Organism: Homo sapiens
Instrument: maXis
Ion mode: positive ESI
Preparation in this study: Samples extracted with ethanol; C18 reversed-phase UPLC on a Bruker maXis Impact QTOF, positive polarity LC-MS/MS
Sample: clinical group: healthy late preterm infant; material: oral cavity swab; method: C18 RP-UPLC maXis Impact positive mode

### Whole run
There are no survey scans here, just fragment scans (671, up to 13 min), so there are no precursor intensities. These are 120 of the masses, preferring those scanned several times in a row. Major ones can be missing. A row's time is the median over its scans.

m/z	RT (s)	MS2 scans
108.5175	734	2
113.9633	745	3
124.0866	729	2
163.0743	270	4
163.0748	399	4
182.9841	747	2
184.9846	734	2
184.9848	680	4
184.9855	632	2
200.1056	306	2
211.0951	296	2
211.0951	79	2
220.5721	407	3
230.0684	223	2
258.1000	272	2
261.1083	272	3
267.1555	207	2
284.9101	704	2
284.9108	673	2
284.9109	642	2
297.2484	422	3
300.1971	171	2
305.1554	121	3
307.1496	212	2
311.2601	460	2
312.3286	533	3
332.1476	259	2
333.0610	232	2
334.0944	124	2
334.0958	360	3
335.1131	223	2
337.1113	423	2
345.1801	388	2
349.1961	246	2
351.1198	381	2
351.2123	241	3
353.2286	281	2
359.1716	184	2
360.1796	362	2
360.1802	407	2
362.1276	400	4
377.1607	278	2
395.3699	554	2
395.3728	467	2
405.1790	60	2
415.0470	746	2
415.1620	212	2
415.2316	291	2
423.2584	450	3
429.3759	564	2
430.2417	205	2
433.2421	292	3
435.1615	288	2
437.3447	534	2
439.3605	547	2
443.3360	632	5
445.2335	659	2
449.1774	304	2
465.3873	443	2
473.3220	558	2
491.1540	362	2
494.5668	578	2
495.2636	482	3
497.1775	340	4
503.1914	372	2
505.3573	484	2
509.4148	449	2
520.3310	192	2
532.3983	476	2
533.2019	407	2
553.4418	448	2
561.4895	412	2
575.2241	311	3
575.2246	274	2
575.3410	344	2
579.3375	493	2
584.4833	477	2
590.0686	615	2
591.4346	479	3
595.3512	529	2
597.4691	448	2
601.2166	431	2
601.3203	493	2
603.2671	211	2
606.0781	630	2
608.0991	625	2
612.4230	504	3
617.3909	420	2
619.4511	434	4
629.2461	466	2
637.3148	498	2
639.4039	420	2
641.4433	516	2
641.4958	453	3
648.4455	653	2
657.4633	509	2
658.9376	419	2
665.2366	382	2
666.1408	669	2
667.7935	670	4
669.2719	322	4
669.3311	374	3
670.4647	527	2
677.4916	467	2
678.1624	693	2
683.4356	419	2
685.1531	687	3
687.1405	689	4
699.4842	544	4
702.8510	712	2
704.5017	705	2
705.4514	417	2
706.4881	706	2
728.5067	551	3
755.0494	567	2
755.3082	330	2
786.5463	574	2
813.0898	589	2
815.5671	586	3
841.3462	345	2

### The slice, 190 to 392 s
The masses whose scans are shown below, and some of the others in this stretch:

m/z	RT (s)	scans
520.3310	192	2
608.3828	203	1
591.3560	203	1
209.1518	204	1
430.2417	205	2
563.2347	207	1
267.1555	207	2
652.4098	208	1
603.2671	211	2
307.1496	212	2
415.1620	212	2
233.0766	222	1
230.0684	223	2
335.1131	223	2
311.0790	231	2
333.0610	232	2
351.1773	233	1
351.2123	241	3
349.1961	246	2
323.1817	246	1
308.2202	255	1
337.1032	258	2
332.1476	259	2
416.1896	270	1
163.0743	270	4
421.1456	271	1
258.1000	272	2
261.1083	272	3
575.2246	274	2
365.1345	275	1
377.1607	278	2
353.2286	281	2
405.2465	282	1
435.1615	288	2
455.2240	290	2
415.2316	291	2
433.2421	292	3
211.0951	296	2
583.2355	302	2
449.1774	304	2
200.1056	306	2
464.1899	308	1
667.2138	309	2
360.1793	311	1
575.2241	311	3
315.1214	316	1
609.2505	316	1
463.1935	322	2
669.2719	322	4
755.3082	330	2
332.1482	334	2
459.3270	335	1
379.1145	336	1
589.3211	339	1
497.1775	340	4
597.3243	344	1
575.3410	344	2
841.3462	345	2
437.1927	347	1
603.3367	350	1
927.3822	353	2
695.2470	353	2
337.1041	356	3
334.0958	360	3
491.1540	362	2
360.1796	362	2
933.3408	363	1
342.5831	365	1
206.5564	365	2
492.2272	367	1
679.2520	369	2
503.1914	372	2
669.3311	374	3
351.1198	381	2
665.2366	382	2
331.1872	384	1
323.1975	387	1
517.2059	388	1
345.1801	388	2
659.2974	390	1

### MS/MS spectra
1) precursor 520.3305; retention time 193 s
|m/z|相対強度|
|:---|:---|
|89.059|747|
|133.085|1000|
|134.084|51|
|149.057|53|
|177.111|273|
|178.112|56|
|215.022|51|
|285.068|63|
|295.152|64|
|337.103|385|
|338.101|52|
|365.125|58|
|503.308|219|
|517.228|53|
Best structure, with high confidence: undecaethylene glycol, OCCOCCOCCOCCOCCOCCOCCOCCOCCOCCOCCO (C22H46O12, [M+NH4]+). Estimated probability 0.94. Likely class: Organooxygen compounds.
Possible structures for C22H46O12 [M+NH4]+ (probability): undecaethylene glycol, OCCOCCOCCOCCOCCOCCOCCOCCOCCOCCOCCO (0.94); not listed (0.06)
Fragment ions: 89.059: C4H9O2+ (*CCOCCO); 133.085: C6H13O3+ (*CCOCCOCCO); 177.111: C8H17O4+ (*CCOCCOCCOCCO); 503.308: C22H47O12+ (NH3 lost)

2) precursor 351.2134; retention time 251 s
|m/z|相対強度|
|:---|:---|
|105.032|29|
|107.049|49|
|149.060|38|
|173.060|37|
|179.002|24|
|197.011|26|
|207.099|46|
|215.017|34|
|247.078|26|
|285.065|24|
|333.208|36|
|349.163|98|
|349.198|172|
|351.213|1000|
Tentative composition C20H31O5+. A better scan would help confirm this.

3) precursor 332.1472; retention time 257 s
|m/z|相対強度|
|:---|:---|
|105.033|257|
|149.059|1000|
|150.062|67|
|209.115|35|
Best structure, with high confidence: Diethylene glycol dibenzoate, O=C(OCCOCCOC(=O)c1ccccc1)c1ccccc1 (C18H18O5, [M+NH4]+). Estimated probability 0.97. Likely class: Benzene and substituted derivatives.
Possible structures for C18H18O5 [M+NH4]+ (probability): Diethylene glycol dibenzoate, O=C(OCCOCCOC(=O)c1ccccc1)c1ccccc1 (0.97); not listed (0.03)
Fragment ions: 105.033: C7H5O+ benzoyl; 149.059: C9H9O2+ (*CCOC(=O)c1ccccc1)

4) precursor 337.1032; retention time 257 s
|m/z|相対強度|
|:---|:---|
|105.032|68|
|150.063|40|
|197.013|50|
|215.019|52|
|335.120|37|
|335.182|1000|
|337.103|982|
Ion formula C18H18NaO5+; adduct and structure open. A better scan would help confirm this.

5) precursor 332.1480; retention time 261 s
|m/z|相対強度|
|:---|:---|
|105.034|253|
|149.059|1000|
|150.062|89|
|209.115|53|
Best structure, with high confidence: Diethylene glycol dibenzoate, O=C(OCCOCCOC(=O)c1ccccc1)c1ccccc1 (C18H18O5, [M+NH4]+). Estimated probability 0.97. Likely class: Benzene and substituted derivatives.
Possible structures for C18H18O5 [M+NH4]+ (probability): Diethylene glycol dibenzoate, O=C(OCCOCCOC(=O)c1ccccc1)c1ccccc1 (0.97); not listed (0.03)
Fragment ions: 105.034: C7H5O+ benzoyl; 149.059: C9H9O2+ (*CCOC(=O)c1ccccc1); 209.115: C12H17O3+

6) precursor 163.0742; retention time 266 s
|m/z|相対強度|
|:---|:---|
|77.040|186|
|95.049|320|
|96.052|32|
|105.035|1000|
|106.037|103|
Ion formula C10H11O2+; adduct and structure open. Estimated probability 0.99.
Fragment ions: 77.040: C6H5+ (C4H6O2 lost); 95.049: C6H7O+ (C4H4O lost); 105.035: C7H5O+ (C3H6O lost)

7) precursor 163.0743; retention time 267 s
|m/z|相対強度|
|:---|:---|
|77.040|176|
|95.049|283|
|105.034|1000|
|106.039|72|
Ion formula C10H11O2+; adduct and structure open. Estimated probability 1.00.
Possible structures (probability): Allyl benzoate, C=CCOC(=O)c1ccccc1 as [M+H]+ (0.20); Benzoylacetone, CC(=O)CC(=O)c1ccccc1 as [M+H]+ (0.11); 3-hydroxypropyl benzoate, O=C(OCCCO)c1ccccc1 as [M+H-H2O]+ (0.06); not listed (0.63)
Fragment ions: 77.040: C6H5+ (C4H6O2 lost); 95.049: C6H7O+ (C4H4O lost); 105.034: C7H5O+ (C3H6O lost)

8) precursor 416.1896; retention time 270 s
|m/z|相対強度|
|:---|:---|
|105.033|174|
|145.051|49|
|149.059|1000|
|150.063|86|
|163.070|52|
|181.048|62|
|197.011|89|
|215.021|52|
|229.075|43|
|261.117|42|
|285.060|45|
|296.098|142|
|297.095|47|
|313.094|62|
C19H30NO9+; most likely C19H26O9 as [M+NH4]+. No structure assigned. Estimated probability 0.71.
Possible structures for C19H26O9 [M+NH4]+ (probability): O=C(O)CCC(=O)OCCOCCOCCOCCOC(=O)c1ccccc1 (in silico) (0.20); not listed (0.80)
Fragment ions: 105.033: C7H5O+; 149.059: C9H9O2+; 181.048: C9H9O4+; 285.060: C12H13O8+; 296.098: C10H18NO9+; 297.095: C14H17O7+

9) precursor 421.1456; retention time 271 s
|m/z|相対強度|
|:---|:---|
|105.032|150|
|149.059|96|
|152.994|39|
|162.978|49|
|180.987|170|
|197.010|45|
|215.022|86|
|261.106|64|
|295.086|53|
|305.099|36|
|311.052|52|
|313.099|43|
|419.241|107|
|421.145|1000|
Elutes with scan 8, and together they fit one molecule, C19H26O9, as [M+NH4]+ there and [M+Na]+ here. The ion is then C19H26NaO9+.
Fragment ions: 149.059: C9H9O2+; 261.106: C13H18NaO4+; 421.145: C19H26NaO9+ (precursor)

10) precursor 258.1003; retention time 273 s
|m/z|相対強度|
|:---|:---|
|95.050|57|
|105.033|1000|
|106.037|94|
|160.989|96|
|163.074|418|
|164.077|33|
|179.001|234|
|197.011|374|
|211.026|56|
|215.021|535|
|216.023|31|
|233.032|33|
Likely calcium adduct ion: CaC10H20NO4+. Estimated probability 0.52.

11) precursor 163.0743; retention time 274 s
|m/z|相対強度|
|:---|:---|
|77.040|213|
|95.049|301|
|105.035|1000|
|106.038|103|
Ion formula C10H11O2+; adduct and structure open. Estimated probability 1.00.
Possible structures (probability): Allyl benzoate, C=CCOC(=O)c1ccccc1 as [M+H]+ (0.20); Benzoylacetone, CC(=O)CC(=O)c1ccccc1 as [M+H]+ (0.11); 3-hydroxypropyl benzoate, O=C(OCCCO)c1ccccc1 as [M+H-H2O]+ (0.06); not listed (0.63)
Fragment ions: 77.040: C6H5+ (C4H6O2 lost); 95.049: C6H7O+ (C4H4O lost); 105.035: C7H5O+ (C3H6O lost)

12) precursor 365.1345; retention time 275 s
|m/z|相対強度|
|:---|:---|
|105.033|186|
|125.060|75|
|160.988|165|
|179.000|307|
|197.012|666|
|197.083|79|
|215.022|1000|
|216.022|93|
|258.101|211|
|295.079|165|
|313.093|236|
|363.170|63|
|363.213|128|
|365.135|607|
Tentative composition C20H22NaO5+. A better scan would help confirm this. Much of the strong signal is not assigned to this ion.

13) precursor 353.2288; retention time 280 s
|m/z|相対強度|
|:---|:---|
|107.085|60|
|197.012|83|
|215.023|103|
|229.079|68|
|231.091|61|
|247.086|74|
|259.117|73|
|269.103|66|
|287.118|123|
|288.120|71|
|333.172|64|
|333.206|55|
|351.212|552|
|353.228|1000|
Tentative composition C20H33O5+. A better scan would help confirm this.

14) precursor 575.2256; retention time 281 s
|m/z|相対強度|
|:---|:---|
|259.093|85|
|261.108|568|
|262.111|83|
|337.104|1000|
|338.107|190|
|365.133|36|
Tentative composition C31H36NaO9+. Estimated probability 0.60.

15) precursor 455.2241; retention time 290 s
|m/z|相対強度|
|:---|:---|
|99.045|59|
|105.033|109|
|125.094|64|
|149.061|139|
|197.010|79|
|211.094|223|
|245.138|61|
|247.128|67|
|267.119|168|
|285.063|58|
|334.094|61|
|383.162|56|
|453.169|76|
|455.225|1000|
Tentative composition C21H36NaO9+.
Fragment ions: 105.033: C7H5O+; 245.138: C12H21O5+; 247.128: C13H20NaO3+; 383.162: C17H28NaO8+ (C4H8O lost); 455.225: C21H36NaO9+ (precursor)

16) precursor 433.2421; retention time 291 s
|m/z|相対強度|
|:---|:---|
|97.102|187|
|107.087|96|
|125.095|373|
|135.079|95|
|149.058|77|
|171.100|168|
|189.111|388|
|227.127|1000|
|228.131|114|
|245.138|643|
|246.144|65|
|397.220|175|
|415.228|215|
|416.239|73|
Tentative composition C21H37O9+.
Fragment ions: 97.102: C7H13+; 107.087: C8H11+; 125.095: C8H13O+; 135.079: C9H11O+; 149.058: C9H9O2+; 171.100: C9H15O3+; 189.111: C9H17O4+; 227.127: C12H19O4+; 245.138: C12H21O5+; 397.220: C21H33O7+ (2 H2O lost); 415.228: C21H35O8+ (H2O lost)

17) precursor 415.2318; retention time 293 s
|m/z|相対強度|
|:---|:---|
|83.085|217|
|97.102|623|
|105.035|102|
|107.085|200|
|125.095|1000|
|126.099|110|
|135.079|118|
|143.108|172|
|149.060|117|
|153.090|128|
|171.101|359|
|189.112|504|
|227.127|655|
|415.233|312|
Ion formula C21H35O8+; adduct and structure open. Estimated probability 0.96.
Fragment ions: 83.085: C6H11+; 97.102: C7H13+; 107.085: C8H11+; 125.095: C8H13O+; 135.079: C9H11O+; 149.060: C9H9O2+; 153.090: C9H13O2+; 171.101: C9H15O3+; 189.112: C9H17O4+; 227.127: C12H19O4+; 415.233: C21H35O8+ (precursor)

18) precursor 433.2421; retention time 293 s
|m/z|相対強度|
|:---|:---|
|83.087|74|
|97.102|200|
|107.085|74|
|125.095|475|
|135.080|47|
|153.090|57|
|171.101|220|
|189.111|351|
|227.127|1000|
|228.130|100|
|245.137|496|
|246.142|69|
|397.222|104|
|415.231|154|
Tentative composition C21H37O9+.
Fragment ions: 83.087: C6H11+; 97.102: C7H13+; 107.085: C8H11+; 125.095: C8H13O+; 135.080: C9H11O+; 153.090: C9H13O2+; 171.101: C9H15O3+; 189.111: C9H17O4+; 227.127: C12H19O4+; 245.137: C12H21O5+; 397.222: C21H33O7+ (2 H2O lost); 415.231: C21H35O8+ (H2O lost)

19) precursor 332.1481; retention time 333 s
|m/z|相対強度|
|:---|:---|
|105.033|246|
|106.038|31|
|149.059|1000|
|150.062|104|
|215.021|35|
Best structure, with high confidence: Diethylene glycol dibenzoate, O=C(OCCOCCOC(=O)c1ccccc1)c1ccccc1 (C18H18O5, [M+NH4]+). Estimated probability 0.97. Likely class: Benzene and substituted derivatives.
Possible structures for C18H18O5 [M+NH4]+ (probability): Diethylene glycol dibenzoate, O=C(OCCOCCOC(=O)c1ccccc1)c1ccccc1 (0.97); not listed (0.03)
Fragment ions: 105.033: C7H5O+ benzoyl; 149.059: C9H9O2+ (*CCOC(=O)c1ccccc1)

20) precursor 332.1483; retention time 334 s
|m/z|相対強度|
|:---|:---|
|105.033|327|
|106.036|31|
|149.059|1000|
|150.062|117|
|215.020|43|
Best structure, with high confidence: Diethylene glycol dibenzoate, O=C(OCCOCCOC(=O)c1ccccc1)c1ccccc1 (C18H18O5, [M+NH4]+). Estimated probability 0.97. Likely class: Benzene and substituted derivatives.
Possible structures for C18H18O5 [M+NH4]+ (probability): Diethylene glycol dibenzoate, O=C(OCCOCCOC(=O)c1ccccc1)c1ccccc1 (0.97); not listed (0.03)
Fragment ions: 105.033: C7H5O+ benzoyl; 149.059: C9H9O2+ (*CCOC(=O)c1ccccc1)

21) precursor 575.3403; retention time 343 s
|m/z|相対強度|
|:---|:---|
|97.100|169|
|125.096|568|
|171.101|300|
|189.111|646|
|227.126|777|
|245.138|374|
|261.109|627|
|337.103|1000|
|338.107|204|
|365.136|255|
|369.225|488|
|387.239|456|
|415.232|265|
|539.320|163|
Tentative composition C29H51O11+. Estimated probability 0.72.
Fragment ions: 97.100: C7H13+; 125.096: C8H13O+; 171.101: C9H15O3+; 189.111: C9H17O4+; 227.126: C12H19O4+; 245.138: C12H21O5+; 261.109: C15H17O4+; 369.225: C20H33O6+; 387.239: C20H35O7+; 415.232: C21H35O8+; 539.320: C29H47O9+ (2 H2O lost)

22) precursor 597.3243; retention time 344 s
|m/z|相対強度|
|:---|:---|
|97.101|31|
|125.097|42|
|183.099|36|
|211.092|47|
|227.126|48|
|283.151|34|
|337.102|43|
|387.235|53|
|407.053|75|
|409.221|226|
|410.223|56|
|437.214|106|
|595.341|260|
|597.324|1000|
Ion formula C29H50NaO11+; adduct and structure open. Estimated probability 0.98. Likely class: Glycerolipids.
Fragment ions: 97.101: C7H13+; 125.097: C8H13O+; 211.092: C9H16NaO4+; 437.214: C21H34NaO8+; 597.324: C29H50NaO11+ (precursor)

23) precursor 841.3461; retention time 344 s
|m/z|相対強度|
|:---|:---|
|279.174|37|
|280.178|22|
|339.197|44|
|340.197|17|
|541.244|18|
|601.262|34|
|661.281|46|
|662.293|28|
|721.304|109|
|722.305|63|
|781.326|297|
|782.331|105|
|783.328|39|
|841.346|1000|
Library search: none. No confident formula. Losses from the precursor: C2H4O2 to 781.326, C6H12O6 to 661.281.

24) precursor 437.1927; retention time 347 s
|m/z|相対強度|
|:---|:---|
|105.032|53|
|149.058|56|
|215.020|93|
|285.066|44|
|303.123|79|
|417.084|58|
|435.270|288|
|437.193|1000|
Tentative composition C24H30NaO6+. A better scan would help confirm this.

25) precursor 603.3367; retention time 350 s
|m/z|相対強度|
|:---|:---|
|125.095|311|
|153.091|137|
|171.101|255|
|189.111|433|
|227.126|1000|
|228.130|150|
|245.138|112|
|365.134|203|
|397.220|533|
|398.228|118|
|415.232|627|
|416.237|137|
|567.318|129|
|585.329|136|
Tentative composition C30H51O12+. Another ion of the same compound would help confirm this. Estimated probability 0.88.
Fragment ions: 125.095: C8H13O+; 153.091: C9H13O2+; 171.101: C9H15O3+; 189.111: C9H17O4+; 227.126: C12H19O4+; 245.138: C12H21O5+; 397.220: C21H33O7+; 415.232: C21H35O8+; 567.318: C30H47O10+ (2 H2O lost); 585.329: C30H49O11+ (H2O lost)

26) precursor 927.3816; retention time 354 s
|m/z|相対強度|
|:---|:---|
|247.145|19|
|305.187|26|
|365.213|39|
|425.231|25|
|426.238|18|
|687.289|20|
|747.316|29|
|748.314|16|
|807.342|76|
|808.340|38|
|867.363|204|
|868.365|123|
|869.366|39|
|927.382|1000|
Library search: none. No confident formula. Losses from the precursor: C2H4O2 to 867.363, C6H12O6 to 747.316.

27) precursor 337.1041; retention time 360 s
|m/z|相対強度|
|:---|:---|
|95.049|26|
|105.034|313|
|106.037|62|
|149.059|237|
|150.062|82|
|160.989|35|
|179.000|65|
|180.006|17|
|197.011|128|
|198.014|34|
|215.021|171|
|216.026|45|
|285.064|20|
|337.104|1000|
[M+Na]+ of C18H18O5, probably Diethylene glycol dibenzoate, O=C(OCCOCCOC(=O)c1ccccc1)c1ccccc1.

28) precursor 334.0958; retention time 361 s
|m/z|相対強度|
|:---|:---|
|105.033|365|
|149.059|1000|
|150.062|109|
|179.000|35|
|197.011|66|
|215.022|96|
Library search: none. No confident formula.

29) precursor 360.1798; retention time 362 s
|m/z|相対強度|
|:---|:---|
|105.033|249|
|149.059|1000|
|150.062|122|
Tentative composition C20H26NO5+. Estimated probability 0.53.
Fragment ions: 105.033: C7H5O+; 149.059: C9H9O2+

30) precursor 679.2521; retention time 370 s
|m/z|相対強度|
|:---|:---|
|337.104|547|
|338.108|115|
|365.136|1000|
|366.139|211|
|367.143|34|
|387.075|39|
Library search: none. Candidate ion formulas, none certain: C29H43O18+ 0.08.

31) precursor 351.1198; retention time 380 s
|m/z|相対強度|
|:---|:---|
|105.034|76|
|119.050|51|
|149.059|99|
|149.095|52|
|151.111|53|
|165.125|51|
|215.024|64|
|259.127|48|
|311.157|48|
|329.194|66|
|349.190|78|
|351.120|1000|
Tentative composition C21H19O5+. A better scan would help confirm this.

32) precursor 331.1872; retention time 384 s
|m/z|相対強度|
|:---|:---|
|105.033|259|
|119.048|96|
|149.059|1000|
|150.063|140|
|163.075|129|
Tentatively 2-(2-heptoxyethoxy)ethyl benzoate, CCCCCCCOCCOCCOC(=O)c1ccccc1 (C18H28O4, [M+Na]+). A better scan would help confirm this. Estimated probability 0.52.
Possible structures for C18H28O4 [M+Na]+ (probability): 2-(2-heptoxyethoxy)ethyl benzoate, CCCCCCCOCCOCCOC(=O)c1ccccc1 (0.52); not listed (0.48)
Fragment ions: 105.033: C7H5O+; 119.048: C8H7O+; 149.059: C9H9O2+; 163.075: C10H11O2+

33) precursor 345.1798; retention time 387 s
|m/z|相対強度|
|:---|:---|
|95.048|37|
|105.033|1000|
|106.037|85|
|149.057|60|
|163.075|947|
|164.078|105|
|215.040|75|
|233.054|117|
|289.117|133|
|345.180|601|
C15H31NaO5P+; most likely C15H31O5P as [M+Na]+. No structure assigned. Estimated probability 0.72. Likely class: Organic phosphonic acids and derivatives. A better scan would help confirm this.
Possible structures for C15H31O5P [M+Na]+ (probability): butyl 3-dibutoxyphosphorylpropanoate, CCCCOC(=O)CCP(=O)(OCCCC)OCCCC (0.33); butyl 2-dibutoxyphosphorylpropanoate, CCCCOC(=O)C(C)P(=O)(OCCCC)OCCCC (0.05); not listed (0.62)
Fragment ions: 105.033: C7H5O+; 163.075: C10H11O2+; 233.054: C7H15NaO5P+; 289.117: C11H23NaO5P+ (C4H8 lost); 345.180: C15H31NaO5P+ (precursor)

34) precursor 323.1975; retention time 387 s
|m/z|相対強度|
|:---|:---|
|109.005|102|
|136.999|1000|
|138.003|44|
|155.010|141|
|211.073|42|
Comes out with scan 33, and the two masses fit one molecule, C15H31O5P, as [M+Na]+ there and [M+H]+ here. [M+H]+ of C15H31O5P, probably butyl 3-dibutoxyphosphorylpropanoate, CCCCOC(=O)CCP(=O)(OCCCC)OCCCC. Estimated probability 0.72. Likely class: Organic phosphonic acids and derivatives.
Possible structures for C15H31O5P [M+H]+ (probability): butyl 3-dibutoxyphosphorylpropanoate, CCCCOC(=O)CCP(=O)(OCCCC)OCCCC (0.72); not listed (0.28)
Fragment ions: 109.005: C2H6O3P+; 136.999: C3H6O4P+; 211.073: C7H16O5P+

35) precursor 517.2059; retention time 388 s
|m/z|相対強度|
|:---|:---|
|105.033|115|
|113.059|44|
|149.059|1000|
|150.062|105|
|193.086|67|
Tentative composition C27H33O10+. Another ion of the same compound would help confirm this. Estimated probability 0.82.
Fragment ions: 105.033: C7H5O+; 113.059: C6H9O2+; 149.059: C9H9O2+; 193.086: C11H13O3+

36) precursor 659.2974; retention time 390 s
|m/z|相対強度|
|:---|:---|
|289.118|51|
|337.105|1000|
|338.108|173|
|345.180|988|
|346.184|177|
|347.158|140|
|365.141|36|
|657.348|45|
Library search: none. Candidate ion formulas, none certain: C35H48O10P+ 0.08.

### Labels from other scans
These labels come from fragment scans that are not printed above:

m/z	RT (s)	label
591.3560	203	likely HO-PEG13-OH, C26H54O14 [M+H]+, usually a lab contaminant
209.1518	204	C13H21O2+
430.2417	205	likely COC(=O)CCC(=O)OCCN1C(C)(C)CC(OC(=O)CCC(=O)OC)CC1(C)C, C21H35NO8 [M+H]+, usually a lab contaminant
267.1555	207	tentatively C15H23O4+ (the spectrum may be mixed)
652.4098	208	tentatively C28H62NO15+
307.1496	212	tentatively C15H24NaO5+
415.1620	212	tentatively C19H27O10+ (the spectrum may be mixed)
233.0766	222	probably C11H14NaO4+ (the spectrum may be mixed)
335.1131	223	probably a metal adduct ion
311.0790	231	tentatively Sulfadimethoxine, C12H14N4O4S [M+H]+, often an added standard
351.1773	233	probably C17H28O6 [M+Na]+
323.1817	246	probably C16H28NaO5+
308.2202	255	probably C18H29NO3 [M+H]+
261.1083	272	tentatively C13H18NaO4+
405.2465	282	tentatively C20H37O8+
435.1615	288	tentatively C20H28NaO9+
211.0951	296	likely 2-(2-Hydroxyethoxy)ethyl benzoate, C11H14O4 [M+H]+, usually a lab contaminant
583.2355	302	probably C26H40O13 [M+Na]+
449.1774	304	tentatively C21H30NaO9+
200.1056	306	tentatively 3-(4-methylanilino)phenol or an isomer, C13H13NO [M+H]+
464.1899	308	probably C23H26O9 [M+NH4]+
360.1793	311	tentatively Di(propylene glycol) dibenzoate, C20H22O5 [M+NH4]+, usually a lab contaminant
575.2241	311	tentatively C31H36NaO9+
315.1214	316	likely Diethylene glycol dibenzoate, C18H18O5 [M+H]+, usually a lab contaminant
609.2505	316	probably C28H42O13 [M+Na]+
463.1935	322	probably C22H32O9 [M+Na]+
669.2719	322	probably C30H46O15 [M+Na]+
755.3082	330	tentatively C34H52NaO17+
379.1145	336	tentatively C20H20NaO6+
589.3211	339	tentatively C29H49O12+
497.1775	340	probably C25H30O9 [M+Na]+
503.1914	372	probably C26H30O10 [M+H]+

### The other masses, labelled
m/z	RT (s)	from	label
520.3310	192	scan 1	undecaethylene glycol, C22H46O12 [M+NH4]+, usually a lab contaminant
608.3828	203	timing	probably [M+NH4]+ of the molecule that gives 591.3560 (likely HO-PEG13-OH), usually a lab contaminant
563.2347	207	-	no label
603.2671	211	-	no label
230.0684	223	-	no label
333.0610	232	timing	probably [M+Na]+ of the molecule that gives 311.0790 (tentatively Sulfadimethoxine), often an added standard
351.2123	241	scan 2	tentatively C20H31O5+
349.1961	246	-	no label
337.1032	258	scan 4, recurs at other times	probably C18H18NaO5+ (perhaps background, or a peak's tail)
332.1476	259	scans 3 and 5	Diethylene glycol dibenzoate, C18H18O5 [M+NH4]+, usually a lab contaminant
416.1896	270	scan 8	probably C19H26O9 [M+NH4]+
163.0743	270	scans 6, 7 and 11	C10H11O2+
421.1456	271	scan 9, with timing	probably [M+Na]+ of the molecule that gives 416.1896 (C19H26O9)
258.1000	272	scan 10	probably a calcium adduct ion
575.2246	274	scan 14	tentatively C31H36NaO9+
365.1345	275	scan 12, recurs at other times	tentatively C20H22NaO5+ (the spectrum may be mixed) (perhaps background, or a peak's tail)
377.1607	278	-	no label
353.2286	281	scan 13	tentatively C20H33O5+
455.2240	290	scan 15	tentatively C21H36NaO9+
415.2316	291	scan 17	C21H35O8+
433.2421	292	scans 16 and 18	tentatively C21H37O9+
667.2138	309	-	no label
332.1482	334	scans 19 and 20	Diethylene glycol dibenzoate, C18H18O5 [M+NH4]+, usually a lab contaminant
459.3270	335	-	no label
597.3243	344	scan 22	C29H50NaO11+
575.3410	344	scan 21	tentatively C29H51O11+
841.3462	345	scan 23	no label
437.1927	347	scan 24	tentatively C24H30NaO6+
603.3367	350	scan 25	tentatively C30H51O12+
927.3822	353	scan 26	no label
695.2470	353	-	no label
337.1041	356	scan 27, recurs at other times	likely Diethylene glycol dibenzoate, C18H18O5 [M+Na]+, usually a lab contaminant (perhaps background, or a peak's tail)
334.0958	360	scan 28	no label
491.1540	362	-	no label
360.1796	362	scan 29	tentatively C20H26NO5+
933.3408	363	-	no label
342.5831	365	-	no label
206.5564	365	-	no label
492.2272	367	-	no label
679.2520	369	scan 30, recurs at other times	no label (perhaps background, or a peak's tail)
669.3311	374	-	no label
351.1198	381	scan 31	tentatively C21H19O5+
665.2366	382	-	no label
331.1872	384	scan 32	tentatively 2-(2-heptoxyethoxy)ethyl benzoate, C18H28O4 [M+Na]+, usually a lab contaminant
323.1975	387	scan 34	likely butyl 3-dibutoxyphosphorylpropanoate, C15H31O5P [M+H]+, usually a lab contaminant
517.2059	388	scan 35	tentatively C27H33O10+
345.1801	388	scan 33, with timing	probably [M+Na]+ of the molecule that gives 323.1975 (likely butyl 3-dibutoxyphosphorylpropanoate), usually a lab contaminant
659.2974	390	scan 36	no label

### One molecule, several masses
- At 203 s, 2 masses probably come from one molecule, likely HO-PEG13-OH (C26H54O14), usually a lab contaminant: 591.3560 [M+H]+ and 608.3828 [M+NH4]+.
- At 231 s, 2 masses probably come from one molecule, tentatively Sulfadimethoxine (C12H14N4O4S), often an added standard: 311.0790 [M+H]+ and 333.0610 [M+Na]+.
- At 270 s, 2 masses probably come from one molecule, C19H26O9: 416.1896 [M+NH4]+ and 421.1456 [M+Na]+.
- At 387 s, 2 masses probably come from one molecule, likely butyl 3-dibutoxyphosphorylpropanoate (C15H31O5P), usually a lab contaminant: 323.1975 [M+H]+ and 345.1801 [M+Na]+.